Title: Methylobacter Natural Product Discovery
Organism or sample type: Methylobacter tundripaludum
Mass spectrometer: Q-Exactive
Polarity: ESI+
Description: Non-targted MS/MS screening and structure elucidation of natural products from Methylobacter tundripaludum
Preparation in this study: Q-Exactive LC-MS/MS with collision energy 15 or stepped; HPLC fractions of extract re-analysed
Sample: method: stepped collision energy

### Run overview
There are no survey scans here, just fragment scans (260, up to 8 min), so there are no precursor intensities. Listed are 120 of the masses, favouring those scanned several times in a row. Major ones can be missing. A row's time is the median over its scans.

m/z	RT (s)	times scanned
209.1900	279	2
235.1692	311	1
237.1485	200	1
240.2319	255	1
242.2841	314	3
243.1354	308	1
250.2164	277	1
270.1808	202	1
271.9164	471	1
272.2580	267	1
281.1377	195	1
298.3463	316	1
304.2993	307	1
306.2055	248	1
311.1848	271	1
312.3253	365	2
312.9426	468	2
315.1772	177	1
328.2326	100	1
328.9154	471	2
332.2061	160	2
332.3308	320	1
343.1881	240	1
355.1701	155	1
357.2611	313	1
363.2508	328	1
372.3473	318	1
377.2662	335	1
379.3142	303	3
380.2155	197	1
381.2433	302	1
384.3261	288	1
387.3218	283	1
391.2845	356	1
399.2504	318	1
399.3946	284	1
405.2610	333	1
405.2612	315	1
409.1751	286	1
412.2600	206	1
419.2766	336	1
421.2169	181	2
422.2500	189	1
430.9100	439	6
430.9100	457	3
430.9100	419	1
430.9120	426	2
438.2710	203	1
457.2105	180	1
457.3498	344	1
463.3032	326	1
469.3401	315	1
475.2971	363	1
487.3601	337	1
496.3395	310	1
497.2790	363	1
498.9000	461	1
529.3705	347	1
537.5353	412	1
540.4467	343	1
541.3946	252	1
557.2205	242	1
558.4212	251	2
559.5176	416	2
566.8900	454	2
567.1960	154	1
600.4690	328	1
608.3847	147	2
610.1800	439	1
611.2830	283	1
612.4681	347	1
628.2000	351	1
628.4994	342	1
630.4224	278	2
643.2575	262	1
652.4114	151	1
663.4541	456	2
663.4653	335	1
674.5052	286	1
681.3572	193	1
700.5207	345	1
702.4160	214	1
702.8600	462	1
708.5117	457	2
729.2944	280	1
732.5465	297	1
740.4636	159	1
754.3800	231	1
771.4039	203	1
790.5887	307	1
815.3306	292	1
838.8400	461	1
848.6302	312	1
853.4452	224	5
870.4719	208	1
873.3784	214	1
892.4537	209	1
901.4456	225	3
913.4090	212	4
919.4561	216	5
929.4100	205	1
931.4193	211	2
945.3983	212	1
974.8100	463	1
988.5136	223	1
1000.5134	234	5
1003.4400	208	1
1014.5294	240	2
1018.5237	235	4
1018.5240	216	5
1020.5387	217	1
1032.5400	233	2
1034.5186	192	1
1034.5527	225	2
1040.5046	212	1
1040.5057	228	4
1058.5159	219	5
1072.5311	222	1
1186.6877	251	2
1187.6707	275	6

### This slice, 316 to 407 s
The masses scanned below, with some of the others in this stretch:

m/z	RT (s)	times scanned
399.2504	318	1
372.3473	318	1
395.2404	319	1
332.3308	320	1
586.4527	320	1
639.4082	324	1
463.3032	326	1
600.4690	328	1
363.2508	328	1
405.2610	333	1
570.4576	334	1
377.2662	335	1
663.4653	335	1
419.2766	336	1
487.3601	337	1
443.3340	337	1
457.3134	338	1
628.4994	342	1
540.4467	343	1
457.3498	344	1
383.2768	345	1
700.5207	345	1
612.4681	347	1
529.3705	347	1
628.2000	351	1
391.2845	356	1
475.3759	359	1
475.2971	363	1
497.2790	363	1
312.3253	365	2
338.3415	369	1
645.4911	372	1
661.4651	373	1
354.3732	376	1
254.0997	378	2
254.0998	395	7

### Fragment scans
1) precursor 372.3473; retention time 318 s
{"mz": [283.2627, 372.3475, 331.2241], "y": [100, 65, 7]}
Likely 2-hexadecanoyloxyethyl-(2-hydroxyethyl)-dimethylazanium, CCCCCCCCCCCCCCCC(=O)OCC[N+](C)(C)CCO or a close isomer (C22H46NO3, [M]+). (p = 0.72). Class: Organonitrogen compounds.
Peak formulas, by exact mass: 372.3475 C22H46NO3+ precursor | 283.2627 C18H35O2+ (C4H11NO lost)

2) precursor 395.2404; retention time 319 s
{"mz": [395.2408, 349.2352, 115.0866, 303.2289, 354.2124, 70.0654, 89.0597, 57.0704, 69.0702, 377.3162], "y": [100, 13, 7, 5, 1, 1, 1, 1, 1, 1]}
Composition C22H35O6+; not identified further. Possibly formed in the source.

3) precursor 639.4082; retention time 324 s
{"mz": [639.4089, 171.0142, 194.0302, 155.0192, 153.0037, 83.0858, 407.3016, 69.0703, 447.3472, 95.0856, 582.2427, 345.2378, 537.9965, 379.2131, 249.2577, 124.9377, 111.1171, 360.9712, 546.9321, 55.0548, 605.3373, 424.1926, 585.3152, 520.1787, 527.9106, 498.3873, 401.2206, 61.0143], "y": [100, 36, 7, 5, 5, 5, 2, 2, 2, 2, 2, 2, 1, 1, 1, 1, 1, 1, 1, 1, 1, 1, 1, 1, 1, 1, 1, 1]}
Best ion formula, uncertain: C33H60NaO10+. (p = 0.62).
Peak formulas, by exact mass: 639.4089 C33H60NaO10+ precursor | 447.3472 C28H47O4+ | 407.3016 C21H43O7+ | 95.0856 C7H11+ | 83.0858 C6H11+ | 69.0703 C5H9+

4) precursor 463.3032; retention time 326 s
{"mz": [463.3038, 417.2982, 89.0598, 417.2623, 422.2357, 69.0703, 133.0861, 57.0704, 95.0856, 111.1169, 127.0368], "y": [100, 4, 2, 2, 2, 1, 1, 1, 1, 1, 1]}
Neutral losses: CH2O2 to 417.2982, C2H6O to 417.2623. By mass alone: 133.0861 C6H13O3+, 111.1169 C8H15+, 95.0856 C7H11+, 89.0598 C4H9O2+, 69.0703 C5H9+, 57.0704 C4H9+. Possible markers: 133.0861 (polyethylene glycol unit), 89.0598 (polyethylene glycol unit). Formula candidates: C27H43O6+, score 0.38; C25H44NaO6+, score 0.24. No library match.

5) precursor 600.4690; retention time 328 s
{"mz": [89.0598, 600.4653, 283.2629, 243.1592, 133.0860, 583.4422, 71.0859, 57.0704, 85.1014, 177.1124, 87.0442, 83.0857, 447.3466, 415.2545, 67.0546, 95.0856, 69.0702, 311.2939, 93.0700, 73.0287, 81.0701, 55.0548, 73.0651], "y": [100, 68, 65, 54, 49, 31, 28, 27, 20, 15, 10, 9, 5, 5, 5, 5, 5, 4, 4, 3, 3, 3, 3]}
Likely Polidocanol, CCCCCCCCCCCCOCCOCCOCCOCCOCCOCCOCCOCCOCCO or a close isomer (C30H62O10, [M+NH4]+). (p = 0.84).
Peak formulas, by exact mass: 600.4653 C30H66NO10+ precursor | 583.4422 C30H63O10+ (NH3 lost) | 415.2545 C18H39O10+ | 311.2939 C20H39O2+ | 283.2629 C18H35O2+ | 243.1592 C13H23O4+ | 177.1124 C8H17O4+ | 133.0860 C6H13O3+ | 95.0856 C7H11+ | 89.0598 C4H9O2+ | 87.0442 C4H7O2+ | 85.1014 C6H13+ | 83.0857 C6H11+ | 71.0859 C5H11+ | 69.0702 C5H9+ | 67.0546 C5H7+ | 57.0704 C4H9+

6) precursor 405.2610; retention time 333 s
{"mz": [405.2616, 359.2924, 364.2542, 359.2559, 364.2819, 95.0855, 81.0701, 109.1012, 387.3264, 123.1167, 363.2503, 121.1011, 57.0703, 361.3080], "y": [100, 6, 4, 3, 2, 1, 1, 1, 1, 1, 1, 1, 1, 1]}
Neutral losses: C2H2O to 363.2503, CH2O2 to 359.2559. By mass alone: 123.1167 C9H15+, 121.1011 C9H13+, 109.1012 C8H13+, 95.0855 C7H11+, 81.0701 C6H9+, 57.0703 C4H9+. Formula: undetermined. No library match.

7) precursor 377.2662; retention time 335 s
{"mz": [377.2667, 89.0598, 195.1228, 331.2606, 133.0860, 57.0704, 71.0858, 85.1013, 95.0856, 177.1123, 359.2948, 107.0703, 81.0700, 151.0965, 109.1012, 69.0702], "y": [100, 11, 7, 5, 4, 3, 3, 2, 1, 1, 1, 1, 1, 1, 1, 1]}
Neutral losses: CH2O2 to 331.2606. By mass alone: 133.0860 C6H13O3+, 109.1012 C8H13+, 107.0703 C4H11O3+, 95.0856 C7H11+, 89.0598 C4H9O2+, 85.1013 C6H13+, 81.0700 C6H9+, 71.0858 C5H11+, 69.0702 C5H9+, 57.0704 C4H9+. Possible markers: 133.0860 (polyethylene glycol unit), 89.0598 (polyethylene glycol unit). Formula candidates: C18H37N2O6+, score 0.32. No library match.

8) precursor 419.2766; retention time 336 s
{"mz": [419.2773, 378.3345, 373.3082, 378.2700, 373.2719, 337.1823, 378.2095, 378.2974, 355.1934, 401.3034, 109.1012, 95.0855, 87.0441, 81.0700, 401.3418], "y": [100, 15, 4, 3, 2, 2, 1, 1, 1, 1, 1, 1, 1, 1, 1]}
Neutral losses: CH2O2 to 373.2719. By mass alone: 109.1012 C8H13+, 95.0855 C7H11+. Formula: undetermined. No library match.

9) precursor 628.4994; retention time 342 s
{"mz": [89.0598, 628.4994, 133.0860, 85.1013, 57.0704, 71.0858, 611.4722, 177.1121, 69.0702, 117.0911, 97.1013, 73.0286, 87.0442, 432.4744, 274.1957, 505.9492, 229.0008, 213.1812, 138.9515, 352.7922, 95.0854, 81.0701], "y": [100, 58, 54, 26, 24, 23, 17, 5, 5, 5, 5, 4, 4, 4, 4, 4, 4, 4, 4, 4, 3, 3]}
Likely formula C32H66O10 ([M+NH4]+, ion C32H70NO10+). (p = 0.95). Class: Organooxygen compounds.
Chance of each structure for C32H66O10 [M+NH4]+: CCCCCCCCCCCCCCOCCOCCOCCOCCOCCOCCOCCOCCOCCO (50%) | something else (50%)
Peak formulas, by exact mass: 628.4994 C32H70NO10+ precursor | 611.4722 C32H67O10+ (NH3 lost) | 177.1121 C8H17O4+ | 133.0860 C6H13O3+ | 117.0911 C6H13O2+ | 97.1013 C7H13+ | 89.0598 C4H9O2+ | 87.0442 C4H7O2+ | 85.1013 C6H13+ | 73.0286 C3H5O2+ | 71.0858 C5H11+ | 69.0702 C5H9+ | 57.0704 C4H9+

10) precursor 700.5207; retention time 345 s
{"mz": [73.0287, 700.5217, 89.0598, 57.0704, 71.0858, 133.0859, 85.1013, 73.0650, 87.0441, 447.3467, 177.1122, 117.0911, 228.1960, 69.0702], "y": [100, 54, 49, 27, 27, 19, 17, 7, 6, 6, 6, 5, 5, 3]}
Likely formula C35H70O12 ([M+NH4]+, ion C35H74NO12+). (p = 0.93).
Chance of each structure for C35H70O12 [M+NH4]+: CCCCCCCCCCCCOCCOCCOCCOCCOCCOCCOCCOCCOCCOCCC(=O)OCC (10%) | CCCCCCCCCCCCCOCCOCCOCCOCCOCCOCCOCCOCCOCCOCCC(=O)OC (7%) | something else (83%)
Peak formulas, by exact mass: 700.5217 C35H74NO12+ precursor | 228.1960 C13H26NO2+ | 177.1122 C8H17O4+ | 133.0859 C6H13O3+ | 117.0911 C6H13O2+ | 89.0598 C4H9O2+ | 87.0441 C4H7O2+ | 85.1013 C6H13+ | 73.0650 C4H9O+ | 73.0287 C3H5O2+ | 71.0858 C5H11+ | 57.0704 C4H9+

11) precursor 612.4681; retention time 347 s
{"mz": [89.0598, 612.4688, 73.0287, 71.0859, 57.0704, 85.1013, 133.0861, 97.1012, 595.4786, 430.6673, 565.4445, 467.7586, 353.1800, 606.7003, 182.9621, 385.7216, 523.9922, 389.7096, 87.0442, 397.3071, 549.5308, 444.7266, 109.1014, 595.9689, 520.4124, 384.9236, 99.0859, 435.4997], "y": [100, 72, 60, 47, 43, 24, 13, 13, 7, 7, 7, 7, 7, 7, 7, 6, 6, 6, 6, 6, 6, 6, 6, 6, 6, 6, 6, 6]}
Likely formula C31H62O10 ([M+NH4]+, ion C31H66NO10+). (p = 0.92).
Peak formulas, by exact mass: 612.4688 C31H66NO10+ precursor | 133.0861 C6H13O3+ | 109.1014 C8H13+ | 97.1012 C7H13+ | 89.0598 C4H9O2+ | 87.0442 C4H7O2+ | 85.1013 C6H13+ | 73.0287 C3H5O2+ | 71.0859 C5H11+ | 57.0704 C4H9+

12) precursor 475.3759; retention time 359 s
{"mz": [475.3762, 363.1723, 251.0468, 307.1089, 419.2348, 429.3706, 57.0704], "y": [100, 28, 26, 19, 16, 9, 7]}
Neutral losses: CH2O2 to 429.3706. By mass alone: 57.0704 C4H9+. Formula: undetermined. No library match.

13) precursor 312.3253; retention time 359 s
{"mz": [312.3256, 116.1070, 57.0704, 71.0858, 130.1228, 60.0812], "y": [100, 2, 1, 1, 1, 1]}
Likely formula C20H41NO ([M+H]+, ion C20H42NO+). (p = 0.91).
Chance of each structure for C20H41NO [M+H]+: 2,6-dimethyl-4-tetradecylmorpholine, CCCCCCCCCCCCCCN1CC(C)OC(C)C1 (40%) | something else (60%)
Peak formulas, by exact mass: 312.3256 C20H42NO+ precursor | 130.1228 C7H16NO+ | 116.1070 C6H14NO+ | 71.0858 C5H11+ | 60.0812 C3H10N+ | 57.0704 C4H9+

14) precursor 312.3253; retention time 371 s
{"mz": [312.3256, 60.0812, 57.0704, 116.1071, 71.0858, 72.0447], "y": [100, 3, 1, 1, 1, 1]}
Likely formula C20H41NO ([M+H]+, ion C20H42NO+). (p = 0.87).
Peak formulas, by exact mass: 312.3256 C20H42NO+ precursor | 116.1071 C6H14NO+ | 72.0447 C3H6NO+ | 71.0858 C5H11+ | 60.0812 C3H10N+ | 57.0704 C4H9+

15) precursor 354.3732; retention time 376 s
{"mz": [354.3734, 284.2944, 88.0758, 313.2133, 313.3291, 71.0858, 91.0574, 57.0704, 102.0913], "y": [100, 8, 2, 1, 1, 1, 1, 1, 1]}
Likely formula C23H47NO ([M+H]+, ion C23H48NO+). (p = 0.92).
Peak formulas, by exact mass: 354.3734 C23H48NO+ precursor | 284.2944 C18H38NO+ (C5H10 lost) | 102.0913 C5H12NO+ | 88.0758 C4H10NO+ | 71.0858 C5H11+ | 57.0704 C4H9+

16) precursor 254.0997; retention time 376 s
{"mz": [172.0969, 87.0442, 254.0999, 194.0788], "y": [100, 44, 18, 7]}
[M+Na]+ of C10H17NO5; best candidate, uncertain: 2-[acetyl(2-acetyloxyethyl)amino]ethyl acetate, CC(=O)OCCN(CCOC(C)=O)C(C)=O. (p = 0.65).
Chance of each structure for C10H17NO5 [M+Na]+: 2-[acetyl(2-acetyloxyethyl)amino]ethyl acetate, CC(=O)OCCN(CCOC(C)=O)C(C)=O (65%) | something else (35%)
Peak formulas, by exact mass: 254.0999 C10H17NNaO5+ precursor | 194.0788 C8H13NNaO3+ (C2H4O2 lost) | 172.0969 C8H14NO3+ (C2H3NaO2 lost) | 87.0442 C4H7O2+

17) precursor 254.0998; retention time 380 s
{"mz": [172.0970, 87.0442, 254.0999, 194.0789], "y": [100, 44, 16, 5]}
[M+Na]+ of C10H17NO5; best candidate, uncertain: 2-[acetyl(2-acetyloxyethyl)amino]ethyl acetate, CC(=O)OCCN(CCOC(C)=O)C(C)=O. (p = 0.65).
Chance of each structure for C10H17NO5 [M+Na]+: 2-[acetyl(2-acetyloxyethyl)amino]ethyl acetate, CC(=O)OCCN(CCOC(C)=O)C(C)=O (65%) | something else (35%)
Peak formulas, by exact mass: 254.0999 C10H17NNaO5+ precursor | 194.0789 C8H13NNaO3+ (C2H4O2 lost) | 172.0970 C8H14NO3+ (C2H3NaO2 lost) | 87.0442 C4H7O2+

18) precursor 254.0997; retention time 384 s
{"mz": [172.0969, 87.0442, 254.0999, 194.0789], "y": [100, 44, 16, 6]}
[M+Na]+ of C10H17NO5; best candidate, uncertain: 2-[acetyl(2-acetyloxyethyl)amino]ethyl acetate, CC(=O)OCCN(CCOC(C)=O)C(C)=O. (p = 0.65). Class: Carboxylic acids and derivatives.
Chance of each structure for C10H17NO5 [M+Na]+: 2-[acetyl(2-acetyloxyethyl)amino]ethyl acetate, CC(=O)OCCN(CCOC(C)=O)C(C)=O (65%) | something else (35%)
Peak formulas, by exact mass: 254.0999 C10H17NNaO5+ precursor | 194.0789 C8H13NNaO3+ (C2H4O2 lost) | 172.0969 C8H14NO3+ (C2H3NaO2 lost) | 87.0442 C4H7O2+

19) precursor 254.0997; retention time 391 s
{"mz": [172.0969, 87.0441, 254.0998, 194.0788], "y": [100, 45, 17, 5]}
[M+Na]+ of C10H17NO5; best candidate, uncertain: 2-[acetyl(2-acetyloxyethyl)amino]ethyl acetate, CC(=O)OCCN(CCOC(C)=O)C(C)=O. (p = 0.65).
Chance of each structure for C10H17NO5 [M+Na]+: 2-[acetyl(2-acetyloxyethyl)amino]ethyl acetate, CC(=O)OCCN(CCOC(C)=O)C(C)=O (65%) | something else (35%)
Peak formulas, by exact mass: 254.0998 C10H17NNaO5+ precursor | 194.0788 C8H13NNaO3+ (C2H4O2 lost) | 172.0969 C8H14NO3+ (C2H3NaO2 lost) | 87.0441 C4H7O2+

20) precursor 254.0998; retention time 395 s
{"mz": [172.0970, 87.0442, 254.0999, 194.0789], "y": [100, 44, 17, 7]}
[M+Na]+ of C10H17NO5; best candidate, uncertain: 2-[acetyl(2-acetyloxyethyl)amino]ethyl acetate, CC(=O)OCCN(CCOC(C)=O)C(C)=O. (p = 0.65).
Chance of each structure for C10H17NO5 [M+Na]+: 2-[acetyl(2-acetyloxyethyl)amino]ethyl acetate, CC(=O)OCCN(CCOC(C)=O)C(C)=O (65%) | something else (35%)
Peak formulas, by exact mass: 254.0999 C10H17NNaO5+ precursor | 194.0789 C8H13NNaO3+ (C2H4O2 lost) | 172.0970 C8H14NO3+ (C2H3NaO2 lost) | 87.0442 C4H7O2+

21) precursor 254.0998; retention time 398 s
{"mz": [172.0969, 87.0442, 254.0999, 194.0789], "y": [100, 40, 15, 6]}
[M+Na]+ of C10H17NO5; best candidate, uncertain: 2-[acetyl(2-acetyloxyethyl)amino]ethyl acetate, CC(=O)OCCN(CCOC(C)=O)C(C)=O. (p = 0.65).
Chance of each structure for C10H17NO5 [M+Na]+: 2-[acetyl(2-acetyloxyethyl)amino]ethyl acetate, CC(=O)OCCN(CCOC(C)=O)C(C)=O (65%) | something else (35%)
Peak formulas, by exact mass: 254.0999 C10H17NNaO5+ precursor | 194.0789 C8H13NNaO3+ (C2H4O2 lost) | 172.0969 C8H14NO3+ (C2H3NaO2 lost) | 87.0442 C4H7O2+

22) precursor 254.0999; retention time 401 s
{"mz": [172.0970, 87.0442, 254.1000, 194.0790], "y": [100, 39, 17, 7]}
[M+Na]+ of C10H17NO5; best candidate, uncertain: 2-[acetyl(2-acetyloxyethyl)amino]ethyl acetate, CC(=O)OCCN(CCOC(C)=O)C(C)=O. (p = 0.65).
Chance of each structure for C10H17NO5 [M+Na]+: 2-[acetyl(2-acetyloxyethyl)amino]ethyl acetate, CC(=O)OCCN(CCOC(C)=O)C(C)=O (65%) | something else (35%)
Peak formulas, by exact mass: 254.1000 C10H17NNaO5+ precursor | 194.0790 C8H13NNaO3+ (C2H4O2 lost) | 172.0970 C8H14NO3+ (C2H3NaO2 lost) | 87.0442 C4H7O2+

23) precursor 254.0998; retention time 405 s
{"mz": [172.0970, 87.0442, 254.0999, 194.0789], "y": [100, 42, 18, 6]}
[M+Na]+ of C10H17NO5; best candidate, uncertain: 2-[acetyl(2-acetyloxyethyl)amino]ethyl acetate, CC(=O)OCCN(CCOC(C)=O)C(C)=O. (p = 0.65). Class: Carboxylic acids and derivatives.
Chance of each structure for C10H17NO5 [M+Na]+: 2-[acetyl(2-acetyloxyethyl)amino]ethyl acetate, CC(=O)OCCN(CCOC(C)=O)C(C)=O (65%) | something else (35%)
Peak formulas, by exact mass: 254.0999 C10H17NNaO5+ precursor | 194.0789 C8H13NNaO3+ (C2H4O2 lost) | 172.0970 C8H14NO3+ (C2H3NaO2 lost) | 87.0442 C4H7O2+

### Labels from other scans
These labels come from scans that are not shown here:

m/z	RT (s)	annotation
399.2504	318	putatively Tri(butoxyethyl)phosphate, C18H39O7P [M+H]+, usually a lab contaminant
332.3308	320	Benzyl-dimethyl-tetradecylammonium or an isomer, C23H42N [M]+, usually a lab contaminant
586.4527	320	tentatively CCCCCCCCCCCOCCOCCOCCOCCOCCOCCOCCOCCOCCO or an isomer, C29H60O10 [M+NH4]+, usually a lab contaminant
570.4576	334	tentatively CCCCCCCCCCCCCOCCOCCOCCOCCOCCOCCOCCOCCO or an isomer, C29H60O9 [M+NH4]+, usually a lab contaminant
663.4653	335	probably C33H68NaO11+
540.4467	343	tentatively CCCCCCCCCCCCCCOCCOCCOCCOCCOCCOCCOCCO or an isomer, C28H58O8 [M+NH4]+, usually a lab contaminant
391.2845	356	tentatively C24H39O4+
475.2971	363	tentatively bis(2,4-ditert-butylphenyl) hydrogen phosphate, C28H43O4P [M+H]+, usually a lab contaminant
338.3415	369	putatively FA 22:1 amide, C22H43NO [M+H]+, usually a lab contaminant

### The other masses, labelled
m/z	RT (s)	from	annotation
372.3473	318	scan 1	likely 2-hexadecanoyloxyethyl-(2-hydroxyethyl)-dimethylazanium or an isomer, C22H46NO3 [M]+
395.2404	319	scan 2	probably C22H35O6+
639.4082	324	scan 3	tentatively C33H60NaO10+
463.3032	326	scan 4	unlabelled
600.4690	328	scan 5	likely Polidocanol or an isomer, C30H62O10 [M+NH4]+, usually a lab contaminant
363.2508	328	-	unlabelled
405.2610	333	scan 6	unlabelled
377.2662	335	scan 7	unlabelled
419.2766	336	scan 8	unlabelled
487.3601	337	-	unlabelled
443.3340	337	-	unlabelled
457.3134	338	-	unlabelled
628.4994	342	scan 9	probably C32H66O10 [M+NH4]+
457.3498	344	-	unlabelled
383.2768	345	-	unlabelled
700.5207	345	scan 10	probably C35H70O12 [M+NH4]+
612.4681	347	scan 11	probably C31H62O10 [M+NH4]+
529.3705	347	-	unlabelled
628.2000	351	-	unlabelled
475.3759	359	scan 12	unlabelled
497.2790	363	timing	probably [M+Na]+ of the molecule that gives 475.2971 (C28H43O4P), usually a lab contaminant
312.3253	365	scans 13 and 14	probably C20H41NO [M+H]+
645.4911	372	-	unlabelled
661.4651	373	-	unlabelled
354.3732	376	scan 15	probably C23H47NO [M+H]+
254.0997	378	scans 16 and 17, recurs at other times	tentatively 2-[acetyl(2-acetyloxyethyl)amino]ethyl acetate, C10H17NO5 [M+Na]+, usually a lab contaminant (perhaps background, or a peak's tail)
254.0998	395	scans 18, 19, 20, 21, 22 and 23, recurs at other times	tentatively 2-[acetyl(2-acetyloxyethyl)amino]ethyl acetate, C10H17NO5 [M+Na]+, usually a lab contaminant (perhaps background, or a peak's tail)

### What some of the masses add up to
- At 363 s, 2 masses probably come from one molecule, tentatively bis(2,4-ditert-butylphenyl) hydrogen phosphate (C28H43O4P), usually a lab contaminant: 475.2971 [M+H]+ and 497.2790 [M+Na]+.